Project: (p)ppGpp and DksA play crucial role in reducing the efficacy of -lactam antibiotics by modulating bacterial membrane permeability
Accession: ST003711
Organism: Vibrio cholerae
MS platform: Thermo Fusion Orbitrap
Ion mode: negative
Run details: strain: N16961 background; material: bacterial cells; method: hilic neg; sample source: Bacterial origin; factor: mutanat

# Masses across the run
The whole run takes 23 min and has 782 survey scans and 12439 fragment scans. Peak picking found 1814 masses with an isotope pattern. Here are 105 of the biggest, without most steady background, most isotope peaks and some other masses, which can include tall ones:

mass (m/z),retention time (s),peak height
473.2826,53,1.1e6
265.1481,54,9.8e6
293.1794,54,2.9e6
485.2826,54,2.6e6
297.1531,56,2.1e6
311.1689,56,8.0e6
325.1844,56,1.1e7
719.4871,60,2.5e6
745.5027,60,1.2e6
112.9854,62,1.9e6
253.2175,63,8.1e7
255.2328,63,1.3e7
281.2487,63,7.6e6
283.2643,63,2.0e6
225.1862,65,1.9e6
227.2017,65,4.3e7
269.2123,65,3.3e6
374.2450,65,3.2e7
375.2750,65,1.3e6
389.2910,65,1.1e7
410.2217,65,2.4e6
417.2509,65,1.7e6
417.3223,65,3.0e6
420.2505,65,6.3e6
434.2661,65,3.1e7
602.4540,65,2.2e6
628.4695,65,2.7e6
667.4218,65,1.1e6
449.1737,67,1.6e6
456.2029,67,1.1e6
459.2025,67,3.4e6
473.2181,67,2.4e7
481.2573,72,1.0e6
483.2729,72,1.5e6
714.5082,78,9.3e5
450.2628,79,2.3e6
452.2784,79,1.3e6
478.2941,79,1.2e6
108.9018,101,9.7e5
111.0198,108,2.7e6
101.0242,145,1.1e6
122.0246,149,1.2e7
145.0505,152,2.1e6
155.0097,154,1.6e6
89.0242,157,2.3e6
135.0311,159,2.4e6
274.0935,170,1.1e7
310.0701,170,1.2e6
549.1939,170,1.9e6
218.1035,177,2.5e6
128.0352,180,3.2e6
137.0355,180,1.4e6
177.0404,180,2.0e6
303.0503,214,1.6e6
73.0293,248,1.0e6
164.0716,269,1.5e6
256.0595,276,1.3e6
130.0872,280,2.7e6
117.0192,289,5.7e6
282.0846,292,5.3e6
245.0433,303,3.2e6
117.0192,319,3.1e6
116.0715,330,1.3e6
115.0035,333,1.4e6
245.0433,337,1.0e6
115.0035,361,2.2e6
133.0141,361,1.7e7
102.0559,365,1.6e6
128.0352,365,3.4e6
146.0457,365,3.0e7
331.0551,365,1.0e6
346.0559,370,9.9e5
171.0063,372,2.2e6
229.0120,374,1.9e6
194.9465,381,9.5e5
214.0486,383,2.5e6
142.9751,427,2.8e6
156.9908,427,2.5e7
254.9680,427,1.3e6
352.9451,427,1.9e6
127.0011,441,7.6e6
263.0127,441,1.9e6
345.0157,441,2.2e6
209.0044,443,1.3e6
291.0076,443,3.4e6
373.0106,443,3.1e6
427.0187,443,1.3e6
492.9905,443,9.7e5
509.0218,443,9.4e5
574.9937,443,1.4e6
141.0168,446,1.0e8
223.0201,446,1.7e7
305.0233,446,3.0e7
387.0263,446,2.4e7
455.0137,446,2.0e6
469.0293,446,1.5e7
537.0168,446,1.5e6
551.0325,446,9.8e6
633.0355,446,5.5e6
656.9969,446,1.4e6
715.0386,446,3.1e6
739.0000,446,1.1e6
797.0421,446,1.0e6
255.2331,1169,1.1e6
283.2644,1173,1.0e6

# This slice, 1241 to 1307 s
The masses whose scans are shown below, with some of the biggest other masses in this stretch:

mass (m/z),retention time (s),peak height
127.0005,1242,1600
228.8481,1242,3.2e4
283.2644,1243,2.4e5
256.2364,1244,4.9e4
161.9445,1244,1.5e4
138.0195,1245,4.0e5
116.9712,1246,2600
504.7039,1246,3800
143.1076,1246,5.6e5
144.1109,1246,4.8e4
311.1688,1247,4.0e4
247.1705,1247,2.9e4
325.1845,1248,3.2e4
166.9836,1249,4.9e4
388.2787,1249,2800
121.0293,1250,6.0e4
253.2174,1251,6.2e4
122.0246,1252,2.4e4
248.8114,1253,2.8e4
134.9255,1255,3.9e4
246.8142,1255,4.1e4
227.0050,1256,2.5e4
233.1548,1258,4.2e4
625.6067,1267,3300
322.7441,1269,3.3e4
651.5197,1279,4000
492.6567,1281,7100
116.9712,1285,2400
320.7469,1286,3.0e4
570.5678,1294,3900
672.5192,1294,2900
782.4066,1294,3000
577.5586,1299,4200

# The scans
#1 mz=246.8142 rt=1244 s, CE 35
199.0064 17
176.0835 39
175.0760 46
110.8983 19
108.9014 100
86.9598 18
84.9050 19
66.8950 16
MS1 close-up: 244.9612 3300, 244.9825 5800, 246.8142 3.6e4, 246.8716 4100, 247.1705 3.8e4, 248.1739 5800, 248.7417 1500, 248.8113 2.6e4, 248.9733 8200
Reads as inorganic or metal-containing ion. A better scan would help confirm this. The spectrum may be mixed.

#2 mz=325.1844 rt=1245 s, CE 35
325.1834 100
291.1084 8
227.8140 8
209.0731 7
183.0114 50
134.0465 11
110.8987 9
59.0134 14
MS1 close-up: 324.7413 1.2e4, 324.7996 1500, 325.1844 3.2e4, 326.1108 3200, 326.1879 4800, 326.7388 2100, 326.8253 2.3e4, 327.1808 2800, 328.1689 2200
Tentatively Dodecylbenzenesulfonic acid, CCCCCCCCCCCCc1ccc(S(=O)(=O)O)cc1 or a related isomer (C18H30O3S, [M-H]-). Likely class: Benzene and substituted derivatives. A better scan would help confirm this.
Peaks: 325.1834 = precursor; 183.0114 = C8H7O3S-; 59.0134 = C2H3O2-

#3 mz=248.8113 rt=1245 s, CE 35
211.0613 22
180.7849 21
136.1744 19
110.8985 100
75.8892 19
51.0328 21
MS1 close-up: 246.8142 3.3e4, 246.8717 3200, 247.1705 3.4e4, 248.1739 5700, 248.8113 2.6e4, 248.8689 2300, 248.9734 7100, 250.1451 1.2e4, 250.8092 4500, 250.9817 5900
Reads as inorganic or metal-containing ion. A better scan would help confirm this.

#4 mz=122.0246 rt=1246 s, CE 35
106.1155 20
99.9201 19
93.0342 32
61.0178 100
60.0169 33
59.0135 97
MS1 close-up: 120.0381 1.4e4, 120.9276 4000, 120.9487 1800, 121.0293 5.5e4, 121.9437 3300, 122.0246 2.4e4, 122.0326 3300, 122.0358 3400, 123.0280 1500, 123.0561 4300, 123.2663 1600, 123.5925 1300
Best ion formula, uncertain: C6H4NO2-. A better scan would help confirm this.

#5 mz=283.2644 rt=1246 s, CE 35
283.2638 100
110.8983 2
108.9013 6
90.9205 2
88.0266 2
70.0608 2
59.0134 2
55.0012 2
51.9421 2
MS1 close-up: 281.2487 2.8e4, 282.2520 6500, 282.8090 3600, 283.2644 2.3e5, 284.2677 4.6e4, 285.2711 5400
Best ion formula, uncertain: C18H35O2-.

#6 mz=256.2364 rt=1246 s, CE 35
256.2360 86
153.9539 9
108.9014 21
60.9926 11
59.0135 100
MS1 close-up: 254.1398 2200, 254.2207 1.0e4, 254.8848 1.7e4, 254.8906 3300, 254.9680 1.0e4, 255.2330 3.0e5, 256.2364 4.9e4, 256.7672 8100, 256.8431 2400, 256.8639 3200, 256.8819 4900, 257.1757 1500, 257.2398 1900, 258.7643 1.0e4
Ion formula C16H31O2-; adduct and structure open. What was isolated is the M+1 isotope of that ion.

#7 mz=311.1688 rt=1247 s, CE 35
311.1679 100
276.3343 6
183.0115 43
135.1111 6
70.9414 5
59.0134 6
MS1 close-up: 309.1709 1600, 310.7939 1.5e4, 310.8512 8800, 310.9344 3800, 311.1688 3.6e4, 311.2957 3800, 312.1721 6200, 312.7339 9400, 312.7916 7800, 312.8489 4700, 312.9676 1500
C17H27O3S-; most likely C17H28O3S as [M-H]-. No structure assigned. Likely class: Benzene and substituted derivatives. A better scan would help confirm this.
Peaks: 311.1679 = precursor; 183.0115 = C8H7O3S-; 59.0134 = C2H3O2-
Chance of each structure for C17H28O3S [M-H]-: 4-undecan-3-ylbenzenesulfonic acid, CCCCCCCCC(CC)c1ccc(S(=O)(=O)O)cc1 (0.12); 4-undecan-6-ylbenzenesulfonic acid, CCCCCC(CCCCC)c1ccc(S(=O)(=O)O)cc1 (0.10); C11-LAS, CCCCCCC(CCCC)c1ccc(S(=O)(=O)O)cc1 (0.06); 4-undecan-2-ylbenzenesulfonic acid, CCCCCCCCCC(C)c1ccc(S(=O)(=O)O)cc1 (0.06); other (0.66)

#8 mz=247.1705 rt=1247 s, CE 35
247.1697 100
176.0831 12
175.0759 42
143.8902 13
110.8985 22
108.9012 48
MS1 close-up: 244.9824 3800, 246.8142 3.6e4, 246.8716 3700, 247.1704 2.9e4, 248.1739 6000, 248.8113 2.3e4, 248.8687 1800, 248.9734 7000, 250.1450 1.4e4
Best ion formula, uncertain: C16H23O2-. The spectrum may be mixed.

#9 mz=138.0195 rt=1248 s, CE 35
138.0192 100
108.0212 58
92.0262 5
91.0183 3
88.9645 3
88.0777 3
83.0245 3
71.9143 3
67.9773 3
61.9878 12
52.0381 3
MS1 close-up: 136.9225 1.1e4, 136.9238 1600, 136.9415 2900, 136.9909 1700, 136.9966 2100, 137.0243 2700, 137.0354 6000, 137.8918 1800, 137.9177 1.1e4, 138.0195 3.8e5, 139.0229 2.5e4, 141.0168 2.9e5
Ion formula C6H4NO3-; adduct and structure open.

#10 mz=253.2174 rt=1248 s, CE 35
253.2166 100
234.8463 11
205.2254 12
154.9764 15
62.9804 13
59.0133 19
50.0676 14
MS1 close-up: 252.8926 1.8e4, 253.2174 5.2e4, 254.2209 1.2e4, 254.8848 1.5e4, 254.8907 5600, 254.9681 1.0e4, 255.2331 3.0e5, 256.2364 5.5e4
Best ion formula, uncertain: C16H29O2-.

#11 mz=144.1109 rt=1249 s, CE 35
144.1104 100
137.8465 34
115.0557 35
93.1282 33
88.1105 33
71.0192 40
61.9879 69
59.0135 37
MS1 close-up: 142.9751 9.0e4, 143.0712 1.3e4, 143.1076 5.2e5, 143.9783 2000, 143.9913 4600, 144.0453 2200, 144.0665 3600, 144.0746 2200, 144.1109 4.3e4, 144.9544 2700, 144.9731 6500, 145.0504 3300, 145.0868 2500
Best ion formula, uncertain: C8H15O2-. What was isolated is the M+1 isotope of that ion.

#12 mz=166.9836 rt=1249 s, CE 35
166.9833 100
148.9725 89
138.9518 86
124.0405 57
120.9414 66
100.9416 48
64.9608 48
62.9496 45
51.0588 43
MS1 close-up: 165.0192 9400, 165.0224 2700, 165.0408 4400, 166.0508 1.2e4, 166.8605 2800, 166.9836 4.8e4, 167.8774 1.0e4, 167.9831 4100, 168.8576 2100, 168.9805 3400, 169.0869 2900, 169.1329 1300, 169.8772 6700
Reads as inorganic or metal-containing ion.

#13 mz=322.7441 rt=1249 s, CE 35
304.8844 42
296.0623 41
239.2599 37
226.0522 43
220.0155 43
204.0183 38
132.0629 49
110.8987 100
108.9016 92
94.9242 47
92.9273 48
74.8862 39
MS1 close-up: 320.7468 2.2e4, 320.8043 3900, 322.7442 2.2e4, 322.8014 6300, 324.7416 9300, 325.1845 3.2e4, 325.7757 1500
Reads as inorganic or metal-containing ion. A better scan would help confirm this.

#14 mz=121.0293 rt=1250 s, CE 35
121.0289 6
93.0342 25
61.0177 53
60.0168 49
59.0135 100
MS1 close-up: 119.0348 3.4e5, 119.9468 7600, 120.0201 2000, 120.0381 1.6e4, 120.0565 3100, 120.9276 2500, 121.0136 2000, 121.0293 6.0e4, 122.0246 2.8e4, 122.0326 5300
C7H5O2-; most likely C7H6O2 as [M-H]-. No structure assigned.

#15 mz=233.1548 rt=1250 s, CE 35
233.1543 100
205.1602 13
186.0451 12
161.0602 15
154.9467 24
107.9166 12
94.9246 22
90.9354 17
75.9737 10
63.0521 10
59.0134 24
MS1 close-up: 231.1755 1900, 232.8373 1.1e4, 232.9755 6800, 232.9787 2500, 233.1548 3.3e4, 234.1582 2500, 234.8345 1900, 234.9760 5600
Best ion formula, uncertain: C15H21O2-.

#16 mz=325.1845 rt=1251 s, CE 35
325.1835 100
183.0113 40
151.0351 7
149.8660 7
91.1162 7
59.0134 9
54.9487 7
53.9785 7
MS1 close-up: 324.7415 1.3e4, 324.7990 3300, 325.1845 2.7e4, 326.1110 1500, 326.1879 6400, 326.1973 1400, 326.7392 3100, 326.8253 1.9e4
C18H29O3S-; most likely C18H30O3S as [M-H]-. No structure assigned. A better scan would help confirm this.
Peaks: 325.1835 = precursor; 183.0113 = C8H7O3S-; 59.0134 = C2H3O2-

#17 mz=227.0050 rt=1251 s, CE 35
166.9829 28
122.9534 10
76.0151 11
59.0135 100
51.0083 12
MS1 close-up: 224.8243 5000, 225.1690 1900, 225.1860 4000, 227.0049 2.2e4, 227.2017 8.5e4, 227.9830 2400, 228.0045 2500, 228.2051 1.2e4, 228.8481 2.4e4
Candidate ion formulas, none certain: C6H11O5S2-, score 0.64. Top candidate: [M-H]- of C6H12O5S2. Assuming C6H11O5S2-: peaks explained: 166.9829 C4H7O3S2-, 59.0135 C2H3O2-. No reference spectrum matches. The spectrum may be mixed.

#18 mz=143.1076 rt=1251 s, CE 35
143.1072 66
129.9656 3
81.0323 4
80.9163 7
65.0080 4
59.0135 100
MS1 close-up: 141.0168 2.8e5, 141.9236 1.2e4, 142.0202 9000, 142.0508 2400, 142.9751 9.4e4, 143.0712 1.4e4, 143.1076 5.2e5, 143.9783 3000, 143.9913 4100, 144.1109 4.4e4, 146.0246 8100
C8H15O2-; most likely C8H16O2 as [M-H]-. No structure assigned.
Peaks: 143.1072 = precursor; 59.0135 = C2H3O2- (loss of C6H12)
Chance of each structure for C8H16O2 [M-H]-: Hexyl acetate, CCCCCCOC(C)=O (0.15); octanoate, CCCCCCCC(=O)O (0.10); other (0.75)

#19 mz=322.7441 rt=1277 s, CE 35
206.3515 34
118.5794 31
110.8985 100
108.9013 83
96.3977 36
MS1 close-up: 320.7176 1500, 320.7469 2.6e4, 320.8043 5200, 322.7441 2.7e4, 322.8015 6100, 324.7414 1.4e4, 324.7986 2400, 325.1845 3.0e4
Reads as inorganic or metal-containing ion. A better scan would help confirm this.

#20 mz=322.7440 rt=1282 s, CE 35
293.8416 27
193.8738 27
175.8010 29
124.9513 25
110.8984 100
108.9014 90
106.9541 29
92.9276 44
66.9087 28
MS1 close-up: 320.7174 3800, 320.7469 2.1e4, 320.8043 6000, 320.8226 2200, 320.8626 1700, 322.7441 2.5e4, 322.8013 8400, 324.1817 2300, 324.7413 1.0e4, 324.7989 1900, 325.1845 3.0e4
Reads as inorganic or metal-containing ion. A better scan would help confirm this.

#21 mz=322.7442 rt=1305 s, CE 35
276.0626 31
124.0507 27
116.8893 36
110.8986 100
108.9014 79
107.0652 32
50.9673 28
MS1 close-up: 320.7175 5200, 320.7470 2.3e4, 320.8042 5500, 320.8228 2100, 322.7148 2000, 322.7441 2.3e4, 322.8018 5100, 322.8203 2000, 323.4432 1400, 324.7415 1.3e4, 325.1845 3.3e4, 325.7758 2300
Reads as inorganic or metal-containing ion.

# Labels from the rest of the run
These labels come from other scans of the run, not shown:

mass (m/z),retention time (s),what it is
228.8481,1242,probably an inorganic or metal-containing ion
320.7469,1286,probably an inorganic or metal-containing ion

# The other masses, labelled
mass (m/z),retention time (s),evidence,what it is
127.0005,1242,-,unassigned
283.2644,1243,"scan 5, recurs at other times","tentatively C18H35O2- (perhaps background, or a peak's tail)"
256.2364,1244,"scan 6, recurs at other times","perhaps an isotope peak of C16H31O2- (perhaps background, or a peak's tail)"
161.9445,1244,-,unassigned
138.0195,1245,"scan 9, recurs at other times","probably C6H4NO3- (perhaps background, or a peak's tail)"
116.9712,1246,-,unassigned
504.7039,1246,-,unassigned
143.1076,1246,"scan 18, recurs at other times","probably C8H16O2 [M-H]- (perhaps background, or a peak's tail)"
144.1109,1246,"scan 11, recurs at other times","perhaps an isotope peak of C8H15O2- (perhaps background, or a peak's tail)"
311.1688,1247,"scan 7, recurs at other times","probably C17H28O3S [M-H]- (perhaps background, or a peak's tail)"
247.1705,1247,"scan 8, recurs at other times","tentatively C16H23O2- (the spectrum may be mixed) (perhaps background, or a peak's tail)"
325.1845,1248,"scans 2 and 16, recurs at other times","tentatively Dodecylbenzenesulfonic acid or an isomer, C18H30O3S [M-H]-, usually a lab contaminant (perhaps background, or a peak's tail)"
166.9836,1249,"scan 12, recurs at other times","probably an inorganic or metal-containing ion (perhaps background, or a peak's tail)"
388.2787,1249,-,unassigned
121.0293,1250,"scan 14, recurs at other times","probably C7H6O2 [M-H]- (perhaps background, or a peak's tail)"
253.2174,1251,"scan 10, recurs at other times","tentatively C16H29O2- (perhaps background, or a peak's tail)"
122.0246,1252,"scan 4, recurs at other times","tentatively C6H4NO2- (perhaps background, or a peak's tail)"
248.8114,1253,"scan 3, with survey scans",probably an isotope peak of 246.8142
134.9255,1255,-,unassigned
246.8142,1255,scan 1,probably an inorganic or metal-containing ion
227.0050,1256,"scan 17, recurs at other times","unassigned (perhaps background, or a peak's tail)"
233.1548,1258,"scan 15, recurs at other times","tentatively C15H21O2- (perhaps background, or a peak's tail)"
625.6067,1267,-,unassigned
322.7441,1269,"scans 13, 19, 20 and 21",probably an inorganic or metal-containing ion
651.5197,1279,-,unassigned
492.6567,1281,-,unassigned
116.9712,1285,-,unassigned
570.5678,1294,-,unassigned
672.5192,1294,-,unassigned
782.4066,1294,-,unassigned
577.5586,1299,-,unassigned